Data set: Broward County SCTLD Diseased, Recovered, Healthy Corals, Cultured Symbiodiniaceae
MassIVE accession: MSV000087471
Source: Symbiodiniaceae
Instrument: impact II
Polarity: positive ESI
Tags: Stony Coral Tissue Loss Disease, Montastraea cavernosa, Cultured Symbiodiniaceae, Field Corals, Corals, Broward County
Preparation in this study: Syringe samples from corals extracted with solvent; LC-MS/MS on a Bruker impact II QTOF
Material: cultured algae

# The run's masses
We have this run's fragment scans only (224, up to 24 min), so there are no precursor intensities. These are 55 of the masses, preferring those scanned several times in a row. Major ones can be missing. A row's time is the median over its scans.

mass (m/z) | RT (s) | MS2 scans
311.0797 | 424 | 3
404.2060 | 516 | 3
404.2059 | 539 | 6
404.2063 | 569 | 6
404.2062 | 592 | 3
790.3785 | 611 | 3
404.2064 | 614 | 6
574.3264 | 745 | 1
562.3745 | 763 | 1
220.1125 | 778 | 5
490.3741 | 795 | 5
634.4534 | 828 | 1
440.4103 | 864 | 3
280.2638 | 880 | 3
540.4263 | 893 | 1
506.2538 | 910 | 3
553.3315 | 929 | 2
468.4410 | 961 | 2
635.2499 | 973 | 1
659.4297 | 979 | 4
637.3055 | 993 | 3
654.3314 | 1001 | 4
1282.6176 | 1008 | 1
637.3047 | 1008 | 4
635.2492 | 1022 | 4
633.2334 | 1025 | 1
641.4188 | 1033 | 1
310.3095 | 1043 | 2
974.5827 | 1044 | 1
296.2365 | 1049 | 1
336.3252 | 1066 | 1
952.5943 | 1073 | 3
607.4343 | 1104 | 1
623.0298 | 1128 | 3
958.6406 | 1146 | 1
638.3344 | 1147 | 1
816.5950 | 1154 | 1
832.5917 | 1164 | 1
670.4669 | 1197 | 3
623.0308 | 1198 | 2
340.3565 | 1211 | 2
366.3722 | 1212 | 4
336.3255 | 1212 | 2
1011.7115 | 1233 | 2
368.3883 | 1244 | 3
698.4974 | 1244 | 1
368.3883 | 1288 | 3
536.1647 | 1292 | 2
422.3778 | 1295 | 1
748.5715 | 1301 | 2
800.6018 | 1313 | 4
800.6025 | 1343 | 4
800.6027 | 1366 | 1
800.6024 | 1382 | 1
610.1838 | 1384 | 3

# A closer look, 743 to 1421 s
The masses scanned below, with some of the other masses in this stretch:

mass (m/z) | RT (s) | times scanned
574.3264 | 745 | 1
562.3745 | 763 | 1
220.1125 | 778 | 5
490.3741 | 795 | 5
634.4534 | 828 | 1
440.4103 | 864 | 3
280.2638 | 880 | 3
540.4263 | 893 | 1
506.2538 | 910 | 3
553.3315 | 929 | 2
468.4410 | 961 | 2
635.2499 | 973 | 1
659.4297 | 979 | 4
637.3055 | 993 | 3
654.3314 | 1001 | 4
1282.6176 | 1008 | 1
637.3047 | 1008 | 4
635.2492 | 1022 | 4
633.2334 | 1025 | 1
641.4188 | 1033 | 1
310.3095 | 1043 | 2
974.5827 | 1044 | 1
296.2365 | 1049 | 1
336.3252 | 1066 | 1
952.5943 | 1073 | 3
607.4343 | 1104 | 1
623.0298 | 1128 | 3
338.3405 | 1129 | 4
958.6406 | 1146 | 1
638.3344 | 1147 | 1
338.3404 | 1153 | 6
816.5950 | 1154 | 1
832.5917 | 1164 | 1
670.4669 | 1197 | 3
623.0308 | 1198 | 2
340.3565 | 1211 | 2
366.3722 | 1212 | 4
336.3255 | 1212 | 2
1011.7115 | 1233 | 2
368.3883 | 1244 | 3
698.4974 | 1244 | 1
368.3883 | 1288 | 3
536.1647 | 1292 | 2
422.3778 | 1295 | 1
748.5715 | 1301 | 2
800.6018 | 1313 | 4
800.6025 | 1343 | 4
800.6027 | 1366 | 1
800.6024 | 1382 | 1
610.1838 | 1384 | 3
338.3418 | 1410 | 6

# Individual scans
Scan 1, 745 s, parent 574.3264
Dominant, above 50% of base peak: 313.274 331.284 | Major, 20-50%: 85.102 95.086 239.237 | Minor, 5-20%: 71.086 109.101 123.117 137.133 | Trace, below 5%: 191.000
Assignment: Tentatively the lipid SQMG 16:0 (C25H48O11S, [M+NH4]+). Estimated probability 0.64.
Peaks:
m/z 71.086 C5H11+
m/z 85.102 C6H13+
m/z 95.086 C7H11+
m/z 109.101 C8H13+
m/z 123.117 C9H15+
m/z 137.133 C10H17+
m/z 191.000 C6H7O5S+
m/z 239.237 C16H31O+
m/z 313.274 C19H37O3+
m/z 331.284 C19H39O4+

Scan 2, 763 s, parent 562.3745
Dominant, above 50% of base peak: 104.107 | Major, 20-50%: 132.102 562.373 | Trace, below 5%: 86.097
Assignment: Tentatively LDGCC 22:6, CCC=CCC=CCC=CCC=CCC=CCC=CCCC(=O)OCC(O)COC(OCC[N+](C)(C)C)C(=O)[O-] or a related isomer (C32H51NO7, [M+H]+). Estimated probability 0.67.
Peaks:
m/z 86.097 C5H12N+
m/z 104.107 C5H14NO+
m/z 132.102 C6H14NO2+
m/z 562.373 precursor

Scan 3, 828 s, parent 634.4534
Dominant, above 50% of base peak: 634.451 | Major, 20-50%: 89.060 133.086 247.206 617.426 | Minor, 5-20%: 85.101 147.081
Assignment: [M+NH4]+ of C33H60O10; probably Nonoxynol-9, CCCCCCCCCc1ccc(OCCOCCOCCOCCOCCOCCOCCOCCOCCO)cc1 or a near isomer. This scan alone may not settle the call. Estimated probability 0.73.
Peaks:
m/z 85.101 C6H13+
m/z 89.060 C4H9O2+
m/z 133.086 C6H13O3+
m/z 147.081 C10H11O+
m/z 247.206 C17H27O+
m/z 617.426 C33H61O10+ loss of NH3
m/z 634.451 precursor
Candidates for C33H60O10 [M+NH4]+, with the chance of each:
Nonoxynol-9, CCCCCCCCCc1ccc(OCCOCCOCCOCCOCCOCCOCCOCCOCCO)cc1, p=45%
CCC(C)CCC(CC)c1ccc(OCCOCCOCCOCCOCCOCCOCCOCCOCCO)cc1, p=4%
CCC(C)CC(C)(CC)c1ccc(OCCOCCOCCOCCOCCOCCOCCOCCOCCO)cc1, p=3%
other, p=48%

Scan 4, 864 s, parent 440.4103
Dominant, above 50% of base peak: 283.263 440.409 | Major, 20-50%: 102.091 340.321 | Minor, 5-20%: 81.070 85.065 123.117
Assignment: C27H54NO3+; most likely C27H53NO3 as [M+H]+. No structure assigned. Estimated probability 0.95.
Peaks:
m/z 81.070 C6H9+
m/z 85.065 C5H9O+
m/z 102.091 C5H12NO+
m/z 123.117 C9H15+
m/z 283.263 C18H35O2+ loss of C9H19NO
m/z 340.321 C21H42NO2+ loss of C6H12O
m/z 440.409 precursor
Candidates for C27H53NO3 [M+H]+, with the chance of each:
CCCCCCCCCCCCCCCC(=O)OCCN1C(C)(C)CC(O)CC1(C)C (in silico), p=20%
other, p=80%

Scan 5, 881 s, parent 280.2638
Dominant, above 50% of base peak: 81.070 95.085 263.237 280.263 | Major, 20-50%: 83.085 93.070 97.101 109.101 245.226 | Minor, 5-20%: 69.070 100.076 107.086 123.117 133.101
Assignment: Ion formula C18H34NO+; adduct and structure open. Estimated probability 0.99.
Peaks:
m/z 69.070 C5H9+
m/z 81.070 C6H9+ loss of C12H25NO
m/z 83.085 C6H11+ loss of C12H23NO
m/z 93.070 C7H9+ loss of C11H25NO
m/z 95.085 C7H11+ loss of C11H23NO
m/z 97.101 C7H13+ loss of C11H21NO
m/z 100.076 C5H10NO+ loss of C13H24
m/z 107.086 C8H11+ loss of C10H23NO
m/z 109.101 C8H13+ loss of C10H21NO
m/z 123.117 C9H15+ loss of C9H19NO
m/z 133.101 C10H13+
m/z 245.226 C18H29+ loss of H2O + NH3
m/z 263.237 C18H31O+ loss of NH3
m/z 280.263 precursor

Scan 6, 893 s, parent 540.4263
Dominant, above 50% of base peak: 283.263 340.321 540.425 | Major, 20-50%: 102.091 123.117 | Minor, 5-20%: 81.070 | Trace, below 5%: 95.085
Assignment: C31H58NO6+; most likely C31H57NO6 as [M+H]+. No structure assigned. Estimated probability 0.96. Class: Fatty Acyls.
Peaks:
m/z 81.070 C6H9+
m/z 95.085 C7H11+
m/z 102.091 C5H12NO+
m/z 123.117 C9H15+
m/z 283.263 C18H35O2+
m/z 340.321 C21H42NO2+
m/z 540.425 precursor
Candidates for C31H57NO6 [M+H]+, with the chance of each:
CCCCCCCCCCCCCCCC(=O)OCCN1C(C)(C)CC(OC(=O)CCC(=O)O)CC1(C)C (in silico), p=23%
other, p=77%

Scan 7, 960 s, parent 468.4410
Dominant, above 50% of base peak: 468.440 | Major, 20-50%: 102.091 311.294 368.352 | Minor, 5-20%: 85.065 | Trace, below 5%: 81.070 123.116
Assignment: [M+H]+ of C29H57NO3; probably CCCCCCCCCCCCCCCCCC(=O)OCCN1C(C)(C)CC(O)CC1(C)C or a near isomer. Estimated probability 0.71.
Peaks:
m/z 81.070 C6H9+
m/z 85.065 C5H9O+
m/z 102.091 C5H12NO+
m/z 123.116 C9H15+
m/z 311.294 C20H39O2+ loss of C9H19NO
m/z 368.352 C23H46NO2+ loss of C6H12O
m/z 468.440 precursor

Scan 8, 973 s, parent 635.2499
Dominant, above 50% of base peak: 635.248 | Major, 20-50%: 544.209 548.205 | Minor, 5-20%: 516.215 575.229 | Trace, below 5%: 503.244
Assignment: Precursor loses C2H4O2 to 575.229. Candidate ion formulas, none certain: C35H39O11+ 0.16. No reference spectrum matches.

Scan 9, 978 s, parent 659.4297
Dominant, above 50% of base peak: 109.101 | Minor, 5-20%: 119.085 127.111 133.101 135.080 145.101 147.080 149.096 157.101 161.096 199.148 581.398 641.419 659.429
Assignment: Fucoxanthin, C42H58O6, [M+H]+, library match (level 2). SMILES CC(=O)OC1CC(C)(C)C(=C=CC(C)=CC=CC(C)=CC=CC=C(C)C=CC=C(C)C(=O)CC23OC2(C)CC(O)CC3(C)C)C(C)(O)C1.
Peaks:
m/z 109.101 C8H13+
m/z 119.085 C9H11+
m/z 127.111 C8H15O+
m/z 133.101 C10H13+
m/z 135.080 C9H11O+
m/z 145.101 C11H13+
m/z 147.080 C10H11O+
m/z 149.096 C10H13O+
m/z 157.101 C12H13+
m/z 161.096 C11H13O+
m/z 199.148 C15H19+
m/z 659.429 precursor

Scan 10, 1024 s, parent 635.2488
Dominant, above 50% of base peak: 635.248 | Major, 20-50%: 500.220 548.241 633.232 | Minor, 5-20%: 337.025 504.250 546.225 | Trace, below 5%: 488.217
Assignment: Candidate ion formulas, none certain: C35H39O11+ 0.18. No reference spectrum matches.

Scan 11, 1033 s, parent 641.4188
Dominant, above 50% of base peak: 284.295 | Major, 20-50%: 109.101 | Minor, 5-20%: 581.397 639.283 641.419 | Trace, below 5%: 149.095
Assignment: Precursor loses C2H4O2 to 581.397. By mass alone: 109.101 C8H13+. No confident formula. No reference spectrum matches.

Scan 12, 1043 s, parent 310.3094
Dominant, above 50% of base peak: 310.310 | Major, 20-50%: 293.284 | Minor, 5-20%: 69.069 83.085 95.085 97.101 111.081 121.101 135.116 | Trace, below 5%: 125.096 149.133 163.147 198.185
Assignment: C20H40NO+; most likely C20H39NO as [M+H]+. No structure assigned. Estimated probability 0.83.
Peaks:
m/z 69.069 C5H9+
m/z 83.085 C6H11+
m/z 95.085 C7H11+
m/z 97.101 C7H13+
m/z 111.081 C7H11O+ loss of C13H29N
m/z 121.101 C9H13+
m/z 125.096 C8H13O+ loss of C12H27N
m/z 135.116 C10H15+
m/z 149.133 C11H17+
m/z 163.147 C12H19+
m/z 198.185 C12H24NO+ loss of C8H16
m/z 293.284 C20H37O+ loss of NH3
m/z 310.310 precursor

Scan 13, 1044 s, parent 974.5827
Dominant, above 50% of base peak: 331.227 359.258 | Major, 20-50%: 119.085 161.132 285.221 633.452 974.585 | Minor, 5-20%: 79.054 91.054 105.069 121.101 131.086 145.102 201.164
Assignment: digalactosyldiacylglycerol; DGDG 18:5_20:5; C53H80O15; [M+NH4]+.
Peaks:
m/z 79.054 C6H7+
m/z 91.054 C7H7+
m/z 105.069 C8H9+
m/z 119.085 C9H11+
m/z 121.101 C9H13+
m/z 131.086 C10H11+
m/z 145.102 C11H13+
m/z 161.132 C12H17+
m/z 201.164 C15H21+
m/z 285.221 C20H29O+
m/z 331.227 C21H31O3+
m/z 359.258 C23H35O3+
m/z 974.585 precursor

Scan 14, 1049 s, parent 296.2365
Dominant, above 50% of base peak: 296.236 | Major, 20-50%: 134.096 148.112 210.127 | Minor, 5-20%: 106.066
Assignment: C21H30N+; most likely C21H29N as [M+H]+. No structure assigned. Estimated probability 0.97.
Peaks:
m/z 106.066 C7H8N+ loss of C14H22
m/z 134.096 C9H12N+ loss of C12H18
m/z 148.112 C10H14N+ loss of C11H16
m/z 210.127 C15H16N+ loss of C6H14
m/z 296.236 precursor

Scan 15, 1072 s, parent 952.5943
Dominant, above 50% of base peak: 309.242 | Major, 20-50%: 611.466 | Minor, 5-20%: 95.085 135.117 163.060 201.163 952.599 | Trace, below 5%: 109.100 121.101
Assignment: By mass alone: 135.117 C10H15+, 95.085 C7H11+. No confident formula. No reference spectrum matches.

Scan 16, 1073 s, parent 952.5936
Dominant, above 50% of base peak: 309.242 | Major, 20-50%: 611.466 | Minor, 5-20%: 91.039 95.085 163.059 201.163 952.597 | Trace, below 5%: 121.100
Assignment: By mass alone: 95.085 C7H11+, 91.039 C3H7O3+. No confident formula. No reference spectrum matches.

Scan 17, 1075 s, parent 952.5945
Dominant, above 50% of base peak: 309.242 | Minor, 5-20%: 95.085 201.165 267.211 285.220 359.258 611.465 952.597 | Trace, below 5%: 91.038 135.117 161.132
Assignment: [M+NH4]+ of DGDG 16:2_20:5, C51H82O15 (rule-based lipid annotation). Chain lengths come from the fragments; sn-positions and double-bond positions are open.
Peaks:
m/z 91.038 C3H7O3+
m/z 95.085 C7H11+
m/z 135.117 C10H15+
m/z 161.132 C12H17+
m/z 201.165 C15H21+
m/z 267.211 C20H27+
m/z 285.220 C20H29O+
m/z 309.242 C19H33O3+
m/z 359.258 C23H35O3+
m/z 611.465 C39H63O5+
m/z 952.597 precursor

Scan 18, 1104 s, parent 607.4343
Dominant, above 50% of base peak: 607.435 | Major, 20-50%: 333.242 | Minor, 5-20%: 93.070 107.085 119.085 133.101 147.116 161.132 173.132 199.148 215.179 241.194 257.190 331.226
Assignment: Best ion formula, uncertain: C39H59O5+.
Peaks:
m/z 93.070 C7H9+
m/z 107.085 C8H11+
m/z 119.085 C9H11+
m/z 133.101 C10H13+
m/z 147.116 C11H15+
m/z 161.132 C12H17+
m/z 173.132 C13H17+
m/z 199.148 C15H19+
m/z 215.179 C16H23+
m/z 241.194 C18H25+
m/z 257.190 C18H25O+
m/z 331.226 C21H31O3+
m/z 333.242 C21H33O3+
m/z 607.435 precursor

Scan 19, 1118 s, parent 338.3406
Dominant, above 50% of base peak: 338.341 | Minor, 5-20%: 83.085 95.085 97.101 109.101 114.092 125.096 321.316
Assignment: C22H44NO+; most likely C22H43NO as [M+H]+. No structure assigned. Estimated probability 0.94.
Peaks:
m/z 83.085 C6H11+
m/z 95.085 C7H11+
m/z 97.101 C7H13+
m/z 109.101 C8H13+
m/z 114.092 C6H12NO+
m/z 125.096 C8H13O+
m/z 321.316 C22H41O+ loss of NH3
m/z 338.341 precursor

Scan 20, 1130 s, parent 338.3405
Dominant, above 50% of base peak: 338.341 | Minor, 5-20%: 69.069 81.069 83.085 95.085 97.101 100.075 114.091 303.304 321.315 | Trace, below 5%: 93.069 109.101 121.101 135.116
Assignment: C22H44NO+; most likely C22H43NO as [M+H]+. No structure assigned. Estimated probability 0.95. Class: Fatty Acyls.
Peaks:
m/z 69.069 C5H9+
m/z 81.069 C6H9+
m/z 83.085 C6H11+
m/z 93.069 C7H9+
m/z 95.085 C7H11+
m/z 97.101 C7H13+
m/z 100.075 C5H10NO+
m/z 109.101 C8H13+
m/z 114.091 C6H12NO+
m/z 121.101 C9H13+
m/z 135.116 C10H15+
m/z 303.304 C22H39+ loss of H2O + NH3
m/z 321.315 C22H41O+ loss of NH3
m/z 338.341 precursor

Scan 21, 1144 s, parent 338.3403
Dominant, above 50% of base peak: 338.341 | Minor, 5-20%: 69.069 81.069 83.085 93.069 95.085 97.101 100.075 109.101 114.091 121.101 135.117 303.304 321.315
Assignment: C22H44NO+; most likely C22H43NO as [M+H]+. No structure assigned. Estimated probability 0.96.
Peaks:
m/z 69.069 C5H9+
m/z 81.069 C6H9+
m/z 83.085 C6H11+
m/z 93.069 C7H9+
m/z 95.085 C7H11+
m/z 97.101 C7H13+
m/z 100.075 C5H10NO+
m/z 109.101 C8H13+
m/z 114.091 C6H12NO+
m/z 121.101 C9H13+
m/z 135.117 C10H15+
m/z 303.304 C22H39+ loss of H2O + NH3
m/z 321.315 C22H41O+ loss of NH3
m/z 338.341 precursor

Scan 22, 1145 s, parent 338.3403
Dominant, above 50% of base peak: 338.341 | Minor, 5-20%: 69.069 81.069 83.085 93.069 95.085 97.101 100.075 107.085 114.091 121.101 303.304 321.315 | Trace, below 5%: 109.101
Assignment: C22H44NO+; most likely C22H43NO as [M+H]+. No structure assigned. Estimated probability 0.95.
Peaks:
m/z 69.069 C5H9+
m/z 81.069 C6H9+
m/z 83.085 C6H11+
m/z 93.069 C7H9+
m/z 95.085 C7H11+
m/z 97.101 C7H13+
m/z 100.075 C5H10NO+
m/z 107.085 C8H11+
m/z 109.101 C8H13+
m/z 114.091 C6H12NO+
m/z 121.101 C9H13+
m/z 303.304 C22H39+ loss of H2O + NH3
m/z 321.315 C22H41O+ loss of NH3
m/z 338.341 precursor

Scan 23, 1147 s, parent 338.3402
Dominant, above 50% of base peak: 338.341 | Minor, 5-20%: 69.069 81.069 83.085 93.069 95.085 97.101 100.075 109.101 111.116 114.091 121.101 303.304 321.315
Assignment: C22H44NO+; most likely C22H43NO as [M+H]+. No structure assigned. Estimated probability 0.95.
Peaks:
m/z 69.069 C5H9+
m/z 81.069 C6H9+
m/z 83.085 C6H11+
m/z 93.069 C7H9+
m/z 95.085 C7H11+
m/z 97.101 C7H13+
m/z 100.075 C5H10NO+
m/z 109.101 C8H13+
m/z 111.116 C8H15+
m/z 114.091 C6H12NO+
m/z 121.101 C9H13+
m/z 303.304 C22H39+ loss of H2O + NH3
m/z 321.315 C22H41O+ loss of NH3
m/z 338.341 precursor

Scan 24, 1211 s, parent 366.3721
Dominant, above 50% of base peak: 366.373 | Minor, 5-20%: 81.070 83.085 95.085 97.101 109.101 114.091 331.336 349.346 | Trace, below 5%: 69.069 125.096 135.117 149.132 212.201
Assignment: C24H48NO+; most likely C24H47NO as [M+H]+. No structure assigned. Estimated probability 0.92.
Peaks:
m/z 69.069 C5H9+
m/z 81.070 C6H9+
m/z 83.085 C6H11+
m/z 95.085 C7H11+
m/z 97.101 C7H13+
m/z 109.101 C8H13+
m/z 114.091 C6H12NO+
m/z 125.096 C8H13O+
m/z 135.117 C10H15+
m/z 149.132 C11H17+
m/z 212.201 C13H26NO+ loss of C11H22
m/z 331.336 C24H43+ loss of H2O + NH3
m/z 349.346 C24H45O+ loss of NH3
m/z 366.373 precursor

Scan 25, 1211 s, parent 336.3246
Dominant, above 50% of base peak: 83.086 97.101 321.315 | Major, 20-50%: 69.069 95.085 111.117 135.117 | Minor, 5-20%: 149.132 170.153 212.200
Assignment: Best ion formula, uncertain: C22H42NO+. Estimated probability 0.90.
Peaks:
m/z 69.069 C5H9+
m/z 83.086 C6H11+
m/z 95.085 C7H11+
m/z 97.101 C7H13+
m/z 111.117 C8H15+
m/z 135.117 C10H15+
m/z 149.132 C11H17+ loss of C11H25NO
m/z 170.153 C10H20NO+ loss of C12H22
m/z 212.200 C13H26NO+ loss of C9H16

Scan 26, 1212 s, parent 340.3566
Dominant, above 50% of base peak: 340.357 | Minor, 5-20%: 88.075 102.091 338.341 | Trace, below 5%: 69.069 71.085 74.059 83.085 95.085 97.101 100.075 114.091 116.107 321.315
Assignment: Ion formula C22H46NO+; adduct and structure open. Estimated probability 1.00.
Peaks:
m/z 69.069 C5H9+
m/z 71.085 C5H11+
m/z 74.059 C3H8NO+
m/z 83.085 C6H11+
m/z 88.075 C4H10NO+
m/z 95.085 C7H11+
m/z 97.101 C7H13+
m/z 100.075 C5H10NO+
m/z 102.091 C5H12NO+
m/z 114.091 C6H12NO+
m/z 116.107 C6H14NO+
m/z 340.357 precursor

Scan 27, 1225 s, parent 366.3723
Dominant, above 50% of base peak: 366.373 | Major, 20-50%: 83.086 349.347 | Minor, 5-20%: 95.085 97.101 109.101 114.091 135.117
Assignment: C24H48NO+; most likely C24H47NO as [M+H]+. No structure assigned. Estimated probability 0.92.
Peaks:
m/z 83.086 C6H11+
m/z 95.085 C7H11+
m/z 97.101 C7H13+
m/z 109.101 C8H13+
m/z 114.091 C6H12NO+
m/z 135.117 C10H15+
m/z 349.347 C24H45O+ loss of NH3
m/z 366.373 precursor

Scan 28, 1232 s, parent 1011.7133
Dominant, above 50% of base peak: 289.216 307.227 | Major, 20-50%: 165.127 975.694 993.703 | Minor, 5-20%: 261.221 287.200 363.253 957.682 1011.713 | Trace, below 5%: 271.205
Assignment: Precursor loses H2O to 993.703, 2 H2O to 975.694, 3 H2O to 957.682. No confident formula. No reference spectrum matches.

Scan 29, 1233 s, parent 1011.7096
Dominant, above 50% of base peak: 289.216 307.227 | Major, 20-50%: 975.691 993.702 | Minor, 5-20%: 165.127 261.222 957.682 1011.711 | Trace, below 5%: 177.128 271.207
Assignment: Precursor loses H2O to 993.702, 2 H2O to 975.691, 3 H2O to 957.682. No confident formula. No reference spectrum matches.

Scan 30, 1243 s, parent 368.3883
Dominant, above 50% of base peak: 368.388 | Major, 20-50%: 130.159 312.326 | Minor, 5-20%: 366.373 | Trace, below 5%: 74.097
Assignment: C24H50NO+; most likely C24H49NO as [M+H]+. No structure assigned. Estimated probability 0.99.
Peaks:
m/z 74.097 C4H12N+
m/z 130.159 C8H20N+
m/z 312.326 C20H42NO+ loss of C4H8
m/z 368.388 precursor
Candidates for C24H49NO [M+H]+, with the chance of each:
N,N-dibutylhexadecanamide, CCCCCCCCCCCCCCCC(=O)N(CCCC)CCCC, p=40%
CCCCCCCCCCCCCCCC(=O)N(CC(C)C)CC(C)C (in silico), p=4%
other, p=56%

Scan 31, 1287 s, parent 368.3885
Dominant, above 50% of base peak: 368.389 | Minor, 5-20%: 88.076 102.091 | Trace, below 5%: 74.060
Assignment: C24H50NO+; most likely C24H49NO as [M+H]+. No structure assigned. Estimated probability 0.82.
Peaks:
m/z 74.060 C3H8NO+
m/z 88.076 C4H10NO+
m/z 102.091 C5H12NO+
m/z 368.389 precursor
Candidates for C24H49NO [M+H]+, with the chance of each:
tetracosanamide, CCCCCCCCCCCCCCCCCCCCCCCC(N)=O, p=46%
other, p=54%

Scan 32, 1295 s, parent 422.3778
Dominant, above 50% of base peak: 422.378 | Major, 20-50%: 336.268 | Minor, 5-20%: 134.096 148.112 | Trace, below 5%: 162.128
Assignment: C30H48N+; most likely C30H47N as [M+H]+. No structure assigned. Estimated probability 0.72. Class: Benzene and substituted derivatives.
Peaks:
m/z 134.096 C9H12N+
m/z 148.112 C10H14N+
m/z 162.128 C11H16N+
m/z 336.268 C24H34N+ loss of C6H14
m/z 422.378 precursor

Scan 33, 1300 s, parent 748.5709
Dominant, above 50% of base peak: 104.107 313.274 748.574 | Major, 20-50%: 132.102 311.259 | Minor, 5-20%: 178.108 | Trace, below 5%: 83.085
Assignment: C44H78NO8+; most likely C44H77NO8 as [M+H]+. No structure assigned. Estimated probability 0.74.
Peaks:
m/z 83.085 C6H11+
m/z 104.107 C5H14NO+
m/z 132.102 C6H14NO2+
m/z 178.108 C7H16NO4+
m/z 311.259 C19H35O3+
m/z 313.274 C19H37O3+
m/z 748.574 precursor

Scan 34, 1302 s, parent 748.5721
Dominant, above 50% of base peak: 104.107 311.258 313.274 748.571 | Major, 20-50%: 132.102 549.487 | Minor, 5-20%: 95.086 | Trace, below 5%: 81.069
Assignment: C44H78NO8+; most likely C44H77NO8 as [M+H]+. No structure assigned. Estimated probability 0.73.
Peaks:
m/z 81.069 C6H9+
m/z 95.086 C7H11+
m/z 104.107 C5H14NO+
m/z 132.102 C6H14NO2+
m/z 311.258 C19H35O3+
m/z 313.274 C19H37O3+
m/z 549.487 C35H65O4+ loss of C9H13NO4
m/z 748.571 precursor

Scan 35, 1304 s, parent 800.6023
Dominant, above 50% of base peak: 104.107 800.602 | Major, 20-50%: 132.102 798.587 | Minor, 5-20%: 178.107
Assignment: Best ion formula, uncertain: C48H82NO8+.
Peaks:
m/z 104.107 C5H14NO+
m/z 132.102 C6H14NO2+
m/z 178.107 C7H16NO4+
m/z 800.602 precursor

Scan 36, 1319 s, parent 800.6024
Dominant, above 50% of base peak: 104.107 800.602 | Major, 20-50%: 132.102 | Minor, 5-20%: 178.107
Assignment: Best ion formula, uncertain: C48H82NO8+.
Peaks:
m/z 104.107 C5H14NO+
m/z 132.102 C6H14NO2+
m/z 178.107 C7H16NO4+
m/z 800.602 precursor

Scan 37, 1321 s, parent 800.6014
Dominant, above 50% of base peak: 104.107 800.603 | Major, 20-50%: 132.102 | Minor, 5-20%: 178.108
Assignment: Best ion formula, uncertain: C48H82NO8+.
Peaks:
m/z 104.107 C5H14NO+
m/z 132.102 C6H14NO2+
m/z 178.108 C7H16NO4+
m/z 800.603 precursor

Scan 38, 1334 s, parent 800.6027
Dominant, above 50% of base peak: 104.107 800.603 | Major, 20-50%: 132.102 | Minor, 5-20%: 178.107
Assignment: Best ion formula, uncertain: C48H82NO8+.
Peaks:
m/z 104.107 C5H14NO+
m/z 132.102 C6H14NO2+
m/z 178.107 C7H16NO4+
m/z 800.603 precursor

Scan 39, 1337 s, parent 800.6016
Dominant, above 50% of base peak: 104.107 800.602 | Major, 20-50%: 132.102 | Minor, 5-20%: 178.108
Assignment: Best ion formula, uncertain: C48H82NO8+.
Peaks:
m/z 104.107 C5H14NO+
m/z 132.102 C6H14NO2+
m/z 178.108 C7H16NO4+
m/z 800.602 precursor

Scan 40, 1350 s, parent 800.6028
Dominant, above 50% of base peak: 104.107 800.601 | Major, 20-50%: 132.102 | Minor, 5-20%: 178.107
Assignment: Best ion formula, uncertain: C48H82NO8+.
Peaks:
m/z 104.107 C5H14NO+
m/z 132.102 C6H14NO2+
m/z 178.107 C7H16NO4+
m/z 800.601 precursor

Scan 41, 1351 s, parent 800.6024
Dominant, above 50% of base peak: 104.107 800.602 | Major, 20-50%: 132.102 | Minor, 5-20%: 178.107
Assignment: Best ion formula, uncertain: C48H82NO8+.
Peaks:
m/z 104.107 C5H14NO+
m/z 132.102 C6H14NO2+
m/z 178.107 C7H16NO4+
m/z 800.602 precursor

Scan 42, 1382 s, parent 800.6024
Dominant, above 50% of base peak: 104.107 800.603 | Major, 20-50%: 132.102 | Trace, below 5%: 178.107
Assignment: Best ion formula, uncertain: C48H82NO8+.
Peaks:
m/z 104.107 C5H14NO+
m/z 132.102 C6H14NO2+
m/z 178.107 C7H16NO4+
m/z 800.603 precursor

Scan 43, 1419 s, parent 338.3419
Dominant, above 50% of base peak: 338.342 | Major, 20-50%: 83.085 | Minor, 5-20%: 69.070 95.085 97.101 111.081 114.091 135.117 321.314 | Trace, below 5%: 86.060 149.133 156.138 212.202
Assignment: C22H44NO+; most likely C22H43NO as [M+H]+. No structure assigned. Estimated probability 0.93.
Peaks:
m/z 69.070 C5H9+
m/z 83.085 C6H11+
m/z 86.060 C4H8NO+
m/z 95.085 C7H11+
m/z 97.101 C7H13+
m/z 111.081 C7H11O+
m/z 114.091 C6H12NO+
m/z 135.117 C10H15+
m/z 149.133 C11H17+
m/z 156.138 C9H18NO+ loss of C13H26
m/z 212.202 C13H26NO+ loss of C9H18
m/z 321.314 C22H41O+ loss of NH3
m/z 338.342 precursor

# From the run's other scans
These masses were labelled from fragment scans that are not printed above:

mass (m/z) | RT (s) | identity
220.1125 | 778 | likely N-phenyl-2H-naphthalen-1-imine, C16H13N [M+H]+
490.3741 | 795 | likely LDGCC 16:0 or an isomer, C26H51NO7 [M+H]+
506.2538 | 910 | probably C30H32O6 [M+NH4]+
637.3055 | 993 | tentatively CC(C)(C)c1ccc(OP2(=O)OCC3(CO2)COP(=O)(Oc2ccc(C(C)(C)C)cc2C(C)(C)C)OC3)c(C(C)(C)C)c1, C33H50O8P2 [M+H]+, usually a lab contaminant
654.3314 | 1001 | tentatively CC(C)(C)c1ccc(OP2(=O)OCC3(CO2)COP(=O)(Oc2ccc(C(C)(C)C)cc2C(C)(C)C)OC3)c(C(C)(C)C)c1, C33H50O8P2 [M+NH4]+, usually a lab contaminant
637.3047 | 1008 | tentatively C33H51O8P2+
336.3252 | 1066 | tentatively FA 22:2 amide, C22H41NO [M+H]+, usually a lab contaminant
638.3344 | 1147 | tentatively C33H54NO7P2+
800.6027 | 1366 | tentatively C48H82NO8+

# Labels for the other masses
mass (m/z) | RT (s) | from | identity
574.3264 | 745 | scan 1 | tentatively SQMG 16:0, C25H48O11S [M+NH4]+
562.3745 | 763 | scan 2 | tentatively LDGCC 22:6 or an isomer, C32H51NO7 [M+H]+
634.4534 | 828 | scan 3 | likely Nonoxynol-9 or an isomer, C33H60O10 [M+NH4]+, usually a lab contaminant
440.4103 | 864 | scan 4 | probably C27H53NO3 [M+H]+
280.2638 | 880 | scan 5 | C18H34NO+
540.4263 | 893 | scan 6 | probably C31H57NO6 [M+H]+
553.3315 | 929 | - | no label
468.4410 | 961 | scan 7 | likely CCCCCCCCCCCCCCCCCC(=O)OCCN1C(C)(C)CC(O)CC1(C)C or an isomer, C29H57NO3 [M+H]+, usually a lab contaminant
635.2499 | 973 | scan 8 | no label
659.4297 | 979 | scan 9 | putatively Fucoxanthin, C42H58O6 [M+H]+
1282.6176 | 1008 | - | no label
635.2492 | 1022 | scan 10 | no label
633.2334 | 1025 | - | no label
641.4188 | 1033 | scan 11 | no label
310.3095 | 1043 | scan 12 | probably C20H39NO [M+H]+
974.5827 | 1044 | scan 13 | DGDG 18:5_20:5, C53H80O15 [M+NH4]+
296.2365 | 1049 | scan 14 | probably C21H29N [M+H]+
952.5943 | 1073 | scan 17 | DGDG 16:2_20:5, C51H82O15 [M+NH4]+
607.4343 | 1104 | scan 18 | tentatively C39H59O5+
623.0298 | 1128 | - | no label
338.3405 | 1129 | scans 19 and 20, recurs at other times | probably C22H43NO [M+H]+ (perhaps background, or a peak's tail)
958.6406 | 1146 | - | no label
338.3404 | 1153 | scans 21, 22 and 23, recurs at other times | probably C22H43NO [M+H]+ (perhaps background, or a peak's tail)
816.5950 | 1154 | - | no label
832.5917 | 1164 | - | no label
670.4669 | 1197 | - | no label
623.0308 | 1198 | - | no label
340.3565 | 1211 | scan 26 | C22H46NO+
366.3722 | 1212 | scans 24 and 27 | probably C24H47NO [M+H]+
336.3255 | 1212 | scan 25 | tentatively C22H42NO+
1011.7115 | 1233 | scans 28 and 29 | no label
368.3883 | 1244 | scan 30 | probably C24H49NO [M+H]+
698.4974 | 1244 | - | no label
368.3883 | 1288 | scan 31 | probably C24H49NO [M+H]+
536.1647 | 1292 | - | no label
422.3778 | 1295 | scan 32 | probably C30H47N [M+H]+
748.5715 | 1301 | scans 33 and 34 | probably C44H77NO8 [M+H]+
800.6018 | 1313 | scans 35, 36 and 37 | tentatively C48H82NO8+
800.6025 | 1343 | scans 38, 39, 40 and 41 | tentatively C48H82NO8+
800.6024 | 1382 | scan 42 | tentatively C48H82NO8+
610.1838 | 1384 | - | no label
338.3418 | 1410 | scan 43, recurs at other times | probably C22H43NO [M+H]+ (perhaps background, or a peak's tail)